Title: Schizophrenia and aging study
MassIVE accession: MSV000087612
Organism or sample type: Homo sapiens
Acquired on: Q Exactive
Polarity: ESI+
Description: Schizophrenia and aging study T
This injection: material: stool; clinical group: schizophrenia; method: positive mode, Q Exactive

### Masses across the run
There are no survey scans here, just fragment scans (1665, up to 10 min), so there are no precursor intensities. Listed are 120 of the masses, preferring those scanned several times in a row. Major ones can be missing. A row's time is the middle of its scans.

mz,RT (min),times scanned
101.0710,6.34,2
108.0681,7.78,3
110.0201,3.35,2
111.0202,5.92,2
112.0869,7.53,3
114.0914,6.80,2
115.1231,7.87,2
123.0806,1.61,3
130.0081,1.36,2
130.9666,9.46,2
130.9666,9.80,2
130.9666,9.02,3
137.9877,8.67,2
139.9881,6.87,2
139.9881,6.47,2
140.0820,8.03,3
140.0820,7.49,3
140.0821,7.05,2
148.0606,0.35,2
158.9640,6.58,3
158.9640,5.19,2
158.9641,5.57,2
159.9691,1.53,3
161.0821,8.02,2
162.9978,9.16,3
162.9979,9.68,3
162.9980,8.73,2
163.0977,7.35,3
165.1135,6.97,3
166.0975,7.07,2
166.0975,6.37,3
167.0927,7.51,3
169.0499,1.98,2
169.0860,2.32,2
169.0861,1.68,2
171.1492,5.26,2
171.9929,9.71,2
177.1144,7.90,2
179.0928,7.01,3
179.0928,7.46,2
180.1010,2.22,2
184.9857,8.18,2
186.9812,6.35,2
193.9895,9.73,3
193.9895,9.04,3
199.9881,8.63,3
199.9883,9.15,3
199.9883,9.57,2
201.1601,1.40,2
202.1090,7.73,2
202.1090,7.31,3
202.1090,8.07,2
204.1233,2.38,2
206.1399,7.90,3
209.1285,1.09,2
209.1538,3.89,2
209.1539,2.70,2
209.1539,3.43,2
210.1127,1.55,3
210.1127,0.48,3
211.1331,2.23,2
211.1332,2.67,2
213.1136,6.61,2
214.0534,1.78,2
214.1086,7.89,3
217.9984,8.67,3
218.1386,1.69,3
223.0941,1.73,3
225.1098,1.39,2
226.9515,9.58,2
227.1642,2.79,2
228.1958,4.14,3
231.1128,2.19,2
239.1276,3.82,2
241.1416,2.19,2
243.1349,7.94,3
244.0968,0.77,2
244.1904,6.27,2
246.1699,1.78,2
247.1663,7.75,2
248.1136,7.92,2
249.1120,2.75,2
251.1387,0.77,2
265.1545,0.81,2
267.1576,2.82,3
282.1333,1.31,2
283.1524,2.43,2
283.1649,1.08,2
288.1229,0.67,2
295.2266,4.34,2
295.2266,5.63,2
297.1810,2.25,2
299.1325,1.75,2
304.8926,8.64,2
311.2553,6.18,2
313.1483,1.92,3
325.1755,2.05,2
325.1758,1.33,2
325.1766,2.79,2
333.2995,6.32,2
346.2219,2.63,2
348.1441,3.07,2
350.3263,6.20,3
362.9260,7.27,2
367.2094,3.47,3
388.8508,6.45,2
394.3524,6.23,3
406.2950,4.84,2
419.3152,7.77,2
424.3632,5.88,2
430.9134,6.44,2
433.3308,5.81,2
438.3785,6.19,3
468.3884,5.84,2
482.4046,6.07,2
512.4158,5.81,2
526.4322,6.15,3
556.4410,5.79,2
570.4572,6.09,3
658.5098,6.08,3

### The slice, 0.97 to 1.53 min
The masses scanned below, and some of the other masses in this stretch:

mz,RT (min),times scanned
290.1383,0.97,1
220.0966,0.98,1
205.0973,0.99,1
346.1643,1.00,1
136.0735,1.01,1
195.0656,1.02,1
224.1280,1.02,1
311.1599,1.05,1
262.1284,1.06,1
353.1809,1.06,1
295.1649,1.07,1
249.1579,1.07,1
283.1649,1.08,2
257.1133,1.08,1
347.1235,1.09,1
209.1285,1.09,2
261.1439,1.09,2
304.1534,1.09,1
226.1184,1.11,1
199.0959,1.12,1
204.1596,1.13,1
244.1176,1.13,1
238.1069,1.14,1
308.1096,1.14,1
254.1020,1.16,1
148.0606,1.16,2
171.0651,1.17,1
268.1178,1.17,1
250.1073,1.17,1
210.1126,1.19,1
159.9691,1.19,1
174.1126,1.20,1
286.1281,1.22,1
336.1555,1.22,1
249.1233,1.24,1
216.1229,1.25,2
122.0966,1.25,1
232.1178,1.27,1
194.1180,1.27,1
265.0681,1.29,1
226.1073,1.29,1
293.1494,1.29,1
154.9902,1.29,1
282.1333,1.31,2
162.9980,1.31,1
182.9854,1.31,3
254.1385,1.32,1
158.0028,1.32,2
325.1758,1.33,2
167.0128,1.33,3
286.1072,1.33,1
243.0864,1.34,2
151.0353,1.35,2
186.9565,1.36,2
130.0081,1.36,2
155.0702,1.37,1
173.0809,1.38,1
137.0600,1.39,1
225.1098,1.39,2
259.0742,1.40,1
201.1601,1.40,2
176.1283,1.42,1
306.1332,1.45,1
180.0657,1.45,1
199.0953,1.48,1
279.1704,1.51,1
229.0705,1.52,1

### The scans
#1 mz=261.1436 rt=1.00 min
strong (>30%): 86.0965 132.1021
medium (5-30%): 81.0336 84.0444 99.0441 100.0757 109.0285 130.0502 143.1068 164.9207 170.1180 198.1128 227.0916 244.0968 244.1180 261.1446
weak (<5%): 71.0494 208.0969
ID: Level 3: C11H20N2O5 | [M+H]+ | gamma-Glutamylleucine or isomer | CC(C)CC(N=C(O)CCC(N)C(=O)O)C(=O)O. Class: Organic acids and derivatives > Carboxylic acids and derivatives.
Assigned peaks: m/z 261.1446 C11H21N2O5+ (precursor) | m/z 244.1180 C11H18NO5+ | m/z 198.1128 C10H16NO3+ | m/z 170.1180 C9H16NO2+ | m/z 132.1021 C6H14NO2+ | m/z 130.0502 C5H8NO3+ | m/z 86.0965 C5H12N+ | m/z 84.0444 C4H6NO+

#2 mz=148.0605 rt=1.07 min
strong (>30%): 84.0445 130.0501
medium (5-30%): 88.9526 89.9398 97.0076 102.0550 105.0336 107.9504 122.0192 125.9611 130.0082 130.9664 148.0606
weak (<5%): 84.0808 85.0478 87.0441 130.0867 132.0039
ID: Best structure, with high confidence: glutamic acid, NC(CCC(=O)O)C(=O)O (C5H9NO4, [M+H]+). Likely class: Carboxylic acids and derivatives.
Assigned peaks: m/z 148.0606 C5H10NO4+ (precursor) | m/z 130.0501 C5H8NO3+ | m/z 102.0550 C4H8NO2+ | m/z 87.0441 C4H7O2+ | m/z 84.0445 C4H6NO+
Candidates for C5H9NO4 [M+H]+, with the chance of each: glutamic acid, NC(CCC(=O)O)C(=O)O: 0.93 | other: 0.07

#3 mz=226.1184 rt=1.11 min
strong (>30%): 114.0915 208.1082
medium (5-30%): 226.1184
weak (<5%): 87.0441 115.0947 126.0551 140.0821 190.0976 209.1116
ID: Ion C10H16N3O3+, likely [M+H]+ of C10H15N3O3; structure open.
Assigned peaks: m/z 226.1184 C10H16N3O3+ (precursor) | m/z 208.1082 C10H14N3O2+ | m/z 140.0821 C6H10N3O+ | m/z 114.0915 C6H12NO+

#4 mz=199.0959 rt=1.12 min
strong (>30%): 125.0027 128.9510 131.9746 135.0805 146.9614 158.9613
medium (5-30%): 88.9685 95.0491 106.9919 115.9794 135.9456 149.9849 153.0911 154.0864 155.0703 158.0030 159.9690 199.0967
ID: Ion formula C10H15O4+; adduct and structure open. This scan alone may not settle the call. Some main peaks are unassigned, so the spectrum may be mixed.

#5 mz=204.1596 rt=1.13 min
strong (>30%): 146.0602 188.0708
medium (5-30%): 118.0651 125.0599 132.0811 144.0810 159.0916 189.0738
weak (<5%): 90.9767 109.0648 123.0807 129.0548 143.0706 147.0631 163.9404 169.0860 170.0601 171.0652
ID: Ion formula C10H22NO3+; adduct and structure open. This scan alone may not settle the call. Some main peaks are unassigned, so the spectrum may be mixed.

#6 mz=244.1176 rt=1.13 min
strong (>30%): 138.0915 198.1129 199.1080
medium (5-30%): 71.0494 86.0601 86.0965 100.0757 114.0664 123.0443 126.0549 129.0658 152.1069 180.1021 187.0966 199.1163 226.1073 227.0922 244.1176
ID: Appears at about the same time as scan 1, and the two masses fit one molecule, C11H20N2O5, as [M+H]+ there and [M+H-NH3]+ here. So this ion is probably C11H18NO5+.
Assigned peaks: m/z 244.1176 C11H18NO5+ (precursor) | m/z 227.0922 C11H15O5+ | m/z 226.1073 C11H16NO4+ | m/z 198.1129 C10H16NO3+ | m/z 187.0966 C9H15O4+ | m/z 180.1021 C10H14NO2+ | m/z 152.1069 C9H14NO+ | m/z 138.0915 C8H12NO+ | m/z 126.0549 C6H8NO2+ | m/z 123.0443 C7H7O2+ | m/z 100.0757 C5H10NO+ | m/z 86.0965 C5H12N+ | m/z 86.0601 C4H8NO+ | m/z 71.0494 C4H7O+
Candidates for C11H17NO5 [M+H]+, with the chance of each: O=C(O)CCCC(C(=O)O)N1CCCCC1=O (in silico): 0.08 | CC(C)C(NC(=O)CC=CCC(=O)O)C(=O)O (in silico): 0.05 | other: 0.87

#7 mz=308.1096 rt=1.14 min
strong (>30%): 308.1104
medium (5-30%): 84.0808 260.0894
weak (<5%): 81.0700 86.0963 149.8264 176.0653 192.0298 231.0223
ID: Ion C13H19NNaO6+, likely [M+Na]+ of C13H19NO6; structure open. This ion alone may not settle the call.
Assigned peaks: m/z 308.1104 C13H19NNaO6+ (precursor) | m/z 260.0894 C12H15NNaO4+ | m/z 86.0963 C5H12N+ | m/z 84.0808 C5H10N+ | m/z 81.0700 C6H9+

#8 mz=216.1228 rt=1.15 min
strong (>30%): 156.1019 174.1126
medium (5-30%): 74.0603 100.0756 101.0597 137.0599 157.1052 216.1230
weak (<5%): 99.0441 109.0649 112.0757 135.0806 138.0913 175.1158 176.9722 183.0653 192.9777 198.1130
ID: Ion formula C10H18NO4+; adduct and structure open.
Assigned peaks: m/z 216.1230 C10H18NO4+ (precursor) | m/z 174.1126 C8H16NO3+ | m/z 156.1019 C8H14NO2+ | m/z 137.0599 C8H9O2+ | m/z 101.0597 C5H9O2+ | m/z 100.0756 C5H10NO+ | m/z 74.0603 C3H8NO+

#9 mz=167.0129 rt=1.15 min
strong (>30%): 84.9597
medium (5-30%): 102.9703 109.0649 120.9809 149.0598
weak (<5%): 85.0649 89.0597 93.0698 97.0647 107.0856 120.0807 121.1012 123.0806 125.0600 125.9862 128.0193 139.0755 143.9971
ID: Reads as inorganic or metal-containing ion.

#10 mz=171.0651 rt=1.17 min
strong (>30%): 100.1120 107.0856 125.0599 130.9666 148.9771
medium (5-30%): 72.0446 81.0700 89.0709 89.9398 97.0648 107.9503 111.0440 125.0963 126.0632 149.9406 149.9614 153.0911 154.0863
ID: Ion C8H11O4+, likely [M+H]+ of C8H10O4; structure open. Some main peaks are unassigned, so the spectrum may be mixed.

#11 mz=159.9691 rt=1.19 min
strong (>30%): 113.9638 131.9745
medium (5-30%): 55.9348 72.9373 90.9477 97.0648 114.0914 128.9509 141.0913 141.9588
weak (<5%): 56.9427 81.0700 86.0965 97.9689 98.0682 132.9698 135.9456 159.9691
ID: Reads as inorganic or metal-containing ion.

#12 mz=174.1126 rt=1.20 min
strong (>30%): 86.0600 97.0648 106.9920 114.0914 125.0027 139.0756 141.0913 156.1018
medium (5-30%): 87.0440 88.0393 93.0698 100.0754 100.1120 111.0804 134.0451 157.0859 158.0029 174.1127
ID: Ion formula C8H16NO3+; adduct and structure open.
Assigned peaks: m/z 174.1127 C8H16NO3+ (precursor) | m/z 157.0859 C8H13O3+ | m/z 156.1018 C8H14NO2+ | m/z 139.0756 C8H11O2+ | m/z 114.0914 C6H12NO+ | m/z 111.0804 C7H11O+ | m/z 100.1120 C6H14N+ | m/z 100.0754 C5H10NO+ | m/z 97.0648 C6H9O+ | m/z 93.0698 C7H9+ | m/z 88.0393 C3H6NO2+ | m/z 87.0440 C4H7O2+ | m/z 86.0600 C4H8NO+

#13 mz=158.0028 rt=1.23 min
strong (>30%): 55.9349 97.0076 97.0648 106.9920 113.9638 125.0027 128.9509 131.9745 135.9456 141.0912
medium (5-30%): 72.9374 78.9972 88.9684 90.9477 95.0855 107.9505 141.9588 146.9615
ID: Probably not a sample metabolite as such: iron adduct ion, FeC5H10O2+.

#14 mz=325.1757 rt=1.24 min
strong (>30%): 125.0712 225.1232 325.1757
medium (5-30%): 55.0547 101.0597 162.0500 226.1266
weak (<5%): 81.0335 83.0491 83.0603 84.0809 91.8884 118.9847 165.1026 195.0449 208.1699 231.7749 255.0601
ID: Ranked ion formulas (unconfirmed): C16H25N2O5+, score 0.30. By mass alone: 125.0712 C6H9N2O+, 101.0597 C5H9O2+, 55.0547 C4H7+.

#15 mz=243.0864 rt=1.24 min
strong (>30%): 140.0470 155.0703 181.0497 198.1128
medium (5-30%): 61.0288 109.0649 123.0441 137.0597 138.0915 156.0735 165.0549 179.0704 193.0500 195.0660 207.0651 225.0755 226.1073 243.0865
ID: Tentatively 2,3-dihydroxy-1-(4-hydroxy-3,5-dimethoxyphenyl)propan-1-one, COc1cc(C(=O)C(O)CO)cc(OC)c1O or a related isomer (C11H14O6, [M+H]+). Likely class: Organooxygen compounds.
Assigned peaks: m/z 243.0865 C11H15O6+ (precursor) | m/z 225.0755 C11H13O5+ | m/z 207.0651 C11H11O4+ | m/z 195.0660 C10H11O4+ | m/z 193.0500 C10H9O4+ | m/z 181.0497 C9H9O4+ | m/z 179.0704 C10H11O3+ | m/z 165.0549 C9H9O3+ | m/z 155.0703 C8H11O3+ | m/z 140.0470 C7H8O3+• | m/z 137.0597 C8H9O2+ | m/z 123.0441 C7H7O2+ | m/z 109.0649 C7H9O+ | m/z 61.0288 C2H5O2+
Candidates for C11H14O6 [M+H]+, with the chance of each: 2,3-dihydroxy-1-(4-hydroxy-3,5-dimethoxyphenyl)propan-1-one, COc1cc(C(=O)C(O)CO)cc(OC)c1O: 0.42 | other: 0.58

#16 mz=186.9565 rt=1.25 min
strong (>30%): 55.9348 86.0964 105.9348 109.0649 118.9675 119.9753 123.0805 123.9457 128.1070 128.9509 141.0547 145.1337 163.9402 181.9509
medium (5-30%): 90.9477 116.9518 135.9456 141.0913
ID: Reads as inorganic or metal-containing ion.

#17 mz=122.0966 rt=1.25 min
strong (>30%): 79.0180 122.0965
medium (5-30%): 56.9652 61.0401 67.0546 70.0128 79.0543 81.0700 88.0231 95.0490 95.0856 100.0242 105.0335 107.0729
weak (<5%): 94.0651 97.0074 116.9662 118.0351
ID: Ion formula probably C8H12N+. This scan alone may not settle the call.

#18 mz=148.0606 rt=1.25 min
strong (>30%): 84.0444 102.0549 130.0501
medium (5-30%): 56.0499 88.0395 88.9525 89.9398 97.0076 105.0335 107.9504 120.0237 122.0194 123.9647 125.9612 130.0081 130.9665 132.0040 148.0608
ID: Best structure, with high confidence: glutamic acid, NC(CCC(=O)O)C(=O)O (C5H9NO4, [M+H]+). Likely class: Carboxylic acids and derivatives.
Assigned peaks: m/z 148.0608 C5H10NO4+ (precursor) | m/z 130.0501 C5H8NO3+ | m/z 102.0549 C4H8NO2+ | m/z 88.0395 C3H6NO2+ | m/z 84.0444 C4H6NO+ | m/z 56.0499 C3H6N+
Candidates for C5H9NO4 [M+H]+, with the chance of each: glutamic acid, NC(CCC(=O)O)C(=O)O: 0.93 | other: 0.07

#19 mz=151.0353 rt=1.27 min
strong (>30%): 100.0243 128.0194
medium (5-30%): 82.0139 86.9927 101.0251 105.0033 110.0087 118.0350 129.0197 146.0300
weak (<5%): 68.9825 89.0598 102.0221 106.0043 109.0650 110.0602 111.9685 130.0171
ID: Probably not a sample metabolite as such: magnesium adduct ion, MgC5H7N2O2+.

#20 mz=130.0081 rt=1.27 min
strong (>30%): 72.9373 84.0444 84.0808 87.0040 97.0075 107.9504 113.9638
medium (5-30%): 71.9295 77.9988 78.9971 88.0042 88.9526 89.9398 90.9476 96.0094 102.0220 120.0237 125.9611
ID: No confident match or formula.

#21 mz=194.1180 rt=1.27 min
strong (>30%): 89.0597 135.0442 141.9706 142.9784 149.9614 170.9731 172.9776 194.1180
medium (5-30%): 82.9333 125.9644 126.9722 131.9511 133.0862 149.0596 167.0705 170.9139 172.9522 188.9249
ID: Ion formula probably C11H16NO2+. This scan alone may not settle the call. Some main peaks are unassigned, so the spectrum may be mixed.

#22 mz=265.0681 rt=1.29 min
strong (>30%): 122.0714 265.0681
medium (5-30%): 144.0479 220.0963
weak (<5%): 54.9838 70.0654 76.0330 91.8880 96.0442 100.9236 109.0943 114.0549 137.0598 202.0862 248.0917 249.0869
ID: Elutes with scan 15, and together they fit one molecule, C11H14O6, as [M+H]+ there and [M+Na]+ here. Without that clue: Ranked ion formulas (unconfirmed): C9H9N6O4+, score 0.32. By mass alone: 122.0714 C6H8N3+, 114.0549 C5H8NO2+, 96.0442 C5H6NO+, 70.0654 C4H8N+.

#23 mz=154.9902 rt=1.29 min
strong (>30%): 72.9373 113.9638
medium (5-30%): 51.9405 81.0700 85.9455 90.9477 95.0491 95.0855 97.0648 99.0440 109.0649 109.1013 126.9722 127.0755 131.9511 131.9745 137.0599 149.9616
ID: Reads as inorganic or metal-containing ion.

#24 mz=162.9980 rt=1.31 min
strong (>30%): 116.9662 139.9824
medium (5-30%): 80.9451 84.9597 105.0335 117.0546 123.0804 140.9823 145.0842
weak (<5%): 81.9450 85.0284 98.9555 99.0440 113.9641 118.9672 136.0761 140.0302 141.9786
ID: Reads as inorganic or metal-containing ion.

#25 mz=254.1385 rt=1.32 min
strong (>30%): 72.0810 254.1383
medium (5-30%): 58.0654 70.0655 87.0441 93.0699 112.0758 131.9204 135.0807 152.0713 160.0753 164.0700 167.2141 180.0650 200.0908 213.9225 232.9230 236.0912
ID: Ion formula probably C13H20NO4+.
Assigned peaks: m/z 254.1383 C13H20NO4+ (precursor) | m/z 180.0650 C9H10NO3+ | m/z 164.0700 C9H10NO2+ | m/z 160.0753 C10H10NO+ | m/z 152.0713 C8H10NO2+ | m/z 135.0807 C9H11O+ | m/z 112.0758 C6H10NO+ | m/z 93.0699 C7H9+ | m/z 87.0441 C4H7O2+ | m/z 72.0810 C4H10N+ | m/z 70.0655 C4H8N+ | m/z 58.0654 C3H8N+

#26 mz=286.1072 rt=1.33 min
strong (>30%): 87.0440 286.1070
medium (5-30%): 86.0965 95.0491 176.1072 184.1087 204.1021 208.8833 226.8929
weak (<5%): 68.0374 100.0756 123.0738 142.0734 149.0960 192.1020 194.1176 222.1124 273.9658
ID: Ion formula probably C16H16NO4+.

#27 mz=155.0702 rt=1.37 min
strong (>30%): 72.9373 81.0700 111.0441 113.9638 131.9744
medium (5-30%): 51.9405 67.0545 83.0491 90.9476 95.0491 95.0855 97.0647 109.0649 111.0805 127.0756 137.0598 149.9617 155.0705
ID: Ion formula C8H11O3+; adduct and structure open.
Assigned peaks: m/z 155.0705 C8H11O3+ (precursor) | m/z 137.0598 C8H9O2+ | m/z 127.0756 C7H11O2+ | m/z 111.0805 C7H11O+ | m/z 111.0441 C6H7O2+ | m/z 109.0649 C7H9O+ | m/z 97.0647 C6H9O+ | m/z 95.0491 C6H7O+ | m/z 83.0491 C5H7O+ | m/z 81.0700 C6H9+ | m/z 67.0545 C5H7+

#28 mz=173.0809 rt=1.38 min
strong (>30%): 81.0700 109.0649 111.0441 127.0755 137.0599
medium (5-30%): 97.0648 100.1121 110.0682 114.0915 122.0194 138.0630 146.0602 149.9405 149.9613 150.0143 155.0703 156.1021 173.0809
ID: Ion C8H13O4+, likely [M+H]+ of C8H12O4; structure open.
Assigned peaks: m/z 173.0809 C8H13O4+ (precursor) | m/z 155.0703 C8H11O3+ | m/z 137.0599 C8H9O2+ | m/z 127.0755 C7H11O2+ | m/z 111.0441 C6H7O2+ | m/z 109.0649 C7H9O+ | m/z 97.0648 C6H9O+ | m/z 81.0700 C6H9+

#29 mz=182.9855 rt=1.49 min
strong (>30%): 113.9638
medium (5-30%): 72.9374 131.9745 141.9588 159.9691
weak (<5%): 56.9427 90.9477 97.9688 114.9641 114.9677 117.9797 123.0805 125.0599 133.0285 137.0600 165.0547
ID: Reads as inorganic or metal-containing ion.

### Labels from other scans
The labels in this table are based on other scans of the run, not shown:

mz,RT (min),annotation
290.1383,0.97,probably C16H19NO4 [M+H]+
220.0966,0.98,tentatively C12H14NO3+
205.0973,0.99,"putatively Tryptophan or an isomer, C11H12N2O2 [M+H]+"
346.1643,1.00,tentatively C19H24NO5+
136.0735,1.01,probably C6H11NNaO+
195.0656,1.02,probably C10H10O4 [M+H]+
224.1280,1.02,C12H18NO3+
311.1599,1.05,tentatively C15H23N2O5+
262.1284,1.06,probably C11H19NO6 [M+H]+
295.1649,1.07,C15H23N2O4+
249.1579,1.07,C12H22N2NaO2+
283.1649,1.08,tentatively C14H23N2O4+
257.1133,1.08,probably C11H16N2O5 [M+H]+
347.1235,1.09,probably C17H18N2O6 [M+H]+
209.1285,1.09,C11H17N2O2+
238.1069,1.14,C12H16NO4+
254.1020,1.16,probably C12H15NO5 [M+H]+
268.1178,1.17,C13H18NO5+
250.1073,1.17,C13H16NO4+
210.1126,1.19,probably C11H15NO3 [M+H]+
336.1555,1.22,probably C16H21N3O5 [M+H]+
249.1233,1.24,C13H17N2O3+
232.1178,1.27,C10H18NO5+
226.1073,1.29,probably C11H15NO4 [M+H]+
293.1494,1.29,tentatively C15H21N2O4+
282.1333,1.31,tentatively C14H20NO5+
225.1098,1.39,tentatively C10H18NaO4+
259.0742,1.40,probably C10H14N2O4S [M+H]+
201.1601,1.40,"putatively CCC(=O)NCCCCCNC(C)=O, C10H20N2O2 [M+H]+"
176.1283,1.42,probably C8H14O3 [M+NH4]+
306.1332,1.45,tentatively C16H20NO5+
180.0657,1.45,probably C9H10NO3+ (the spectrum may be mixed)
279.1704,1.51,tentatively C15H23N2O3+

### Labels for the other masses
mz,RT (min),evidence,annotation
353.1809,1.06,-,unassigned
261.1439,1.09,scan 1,"tentatively gamma-Glutamylleucine or an isomer, C11H20N2O5 [M+H]+"
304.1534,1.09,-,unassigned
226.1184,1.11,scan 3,probably C10H15N3O3 [M+H]+
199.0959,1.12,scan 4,probably C10H15O4+ (the spectrum may be mixed)
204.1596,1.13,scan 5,probably C10H22NO3+ (the spectrum may be mixed)
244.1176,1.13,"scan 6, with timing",probably [M+H-NH3]+ of the molecule that gives 261.1439 (tentatively gamma-Glutamylleucine or an isomer)
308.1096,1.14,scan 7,probably C13H19NO6 [M+Na]+
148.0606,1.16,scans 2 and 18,"glutamic acid, C5H9NO4 [M+H]+"
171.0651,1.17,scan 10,probably C8H10O4 [M+H]+ (the spectrum may be mixed)
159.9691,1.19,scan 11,probably an inorganic or metal-containing ion
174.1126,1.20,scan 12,C8H16NO3+
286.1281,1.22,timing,probably [M+H]+ of the molecule that gives 308.1096 (C13H19NO6)
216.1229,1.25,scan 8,C10H18NO4+
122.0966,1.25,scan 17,tentatively C8H12N+
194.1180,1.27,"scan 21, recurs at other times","tentatively C11H16NO2+ (the spectrum may be mixed) (perhaps background, or a peak's tail)"
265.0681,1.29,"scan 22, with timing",probably [M+Na]+ of the molecule that gives 243.0864 (C11H14O6)
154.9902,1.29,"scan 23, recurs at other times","probably an inorganic or metal-containing ion (perhaps background, or a peak's tail)"
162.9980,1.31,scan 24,probably an inorganic or metal-containing ion
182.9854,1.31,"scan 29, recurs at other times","probably an inorganic or metal-containing ion (perhaps background, or a peak's tail)"
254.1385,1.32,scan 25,tentatively C13H20NO4+
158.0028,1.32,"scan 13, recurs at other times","probably an iron adduct ion (perhaps background, or a peak's tail)"
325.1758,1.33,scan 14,unassigned
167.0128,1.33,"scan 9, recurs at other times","probably an inorganic or metal-containing ion (perhaps background, or a peak's tail)"
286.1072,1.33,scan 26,tentatively C16H16NO4+
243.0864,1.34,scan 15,"tentatively 2,3-dihydroxy-1-(4-hydroxy-3,5-dimethoxyphenyl)propan-1-one or an isomer, C11H14O6 [M+H]+"
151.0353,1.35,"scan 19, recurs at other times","probably a magnesium adduct ion (perhaps background, or a peak's tail)"
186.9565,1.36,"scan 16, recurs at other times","probably an inorganic or metal-containing ion (perhaps background, or a peak's tail)"
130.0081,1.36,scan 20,unassigned
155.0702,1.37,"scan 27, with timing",probably [M+H-H2O]+ of the molecule that gives 173.0809 (C8H12O4)
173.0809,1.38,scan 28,probably C8H12O4 [M+H]+
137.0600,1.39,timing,probably [M+H-2H2O]+ of the molecule that gives 173.0809 (C8H12O4)
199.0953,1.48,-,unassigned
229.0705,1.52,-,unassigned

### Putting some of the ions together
- At 1.09 min, 2 masses probably come from one molecule, tentatively gamma-Glutamylleucine or an isomer (C11H20N2O5): 261.1439 [M+H]+ and 244.1176 [M+H-NH3]+.
- At 1.14 min, 2 masses probably come from one molecule, C13H19NO6: 308.1096 [M+Na]+ and 286.1281 [M+H]+.
- At 1.34 min, 2 masses probably come from one molecule, tentatively 2,3-dihydroxy-1-(4-hydroxy-3,5-dimethoxyphenyl)propan-1-one or an isomer (C11H14O6): 243.0864 [M+H]+ and 265.0681 [M+Na]+.
- At 1.38 min, 3 masses probably come from one molecule, C8H12O4: 173.0809 [M+H]+, 155.0702 [M+H-H2O]+ and 137.0600 [M+H-2H2O]+.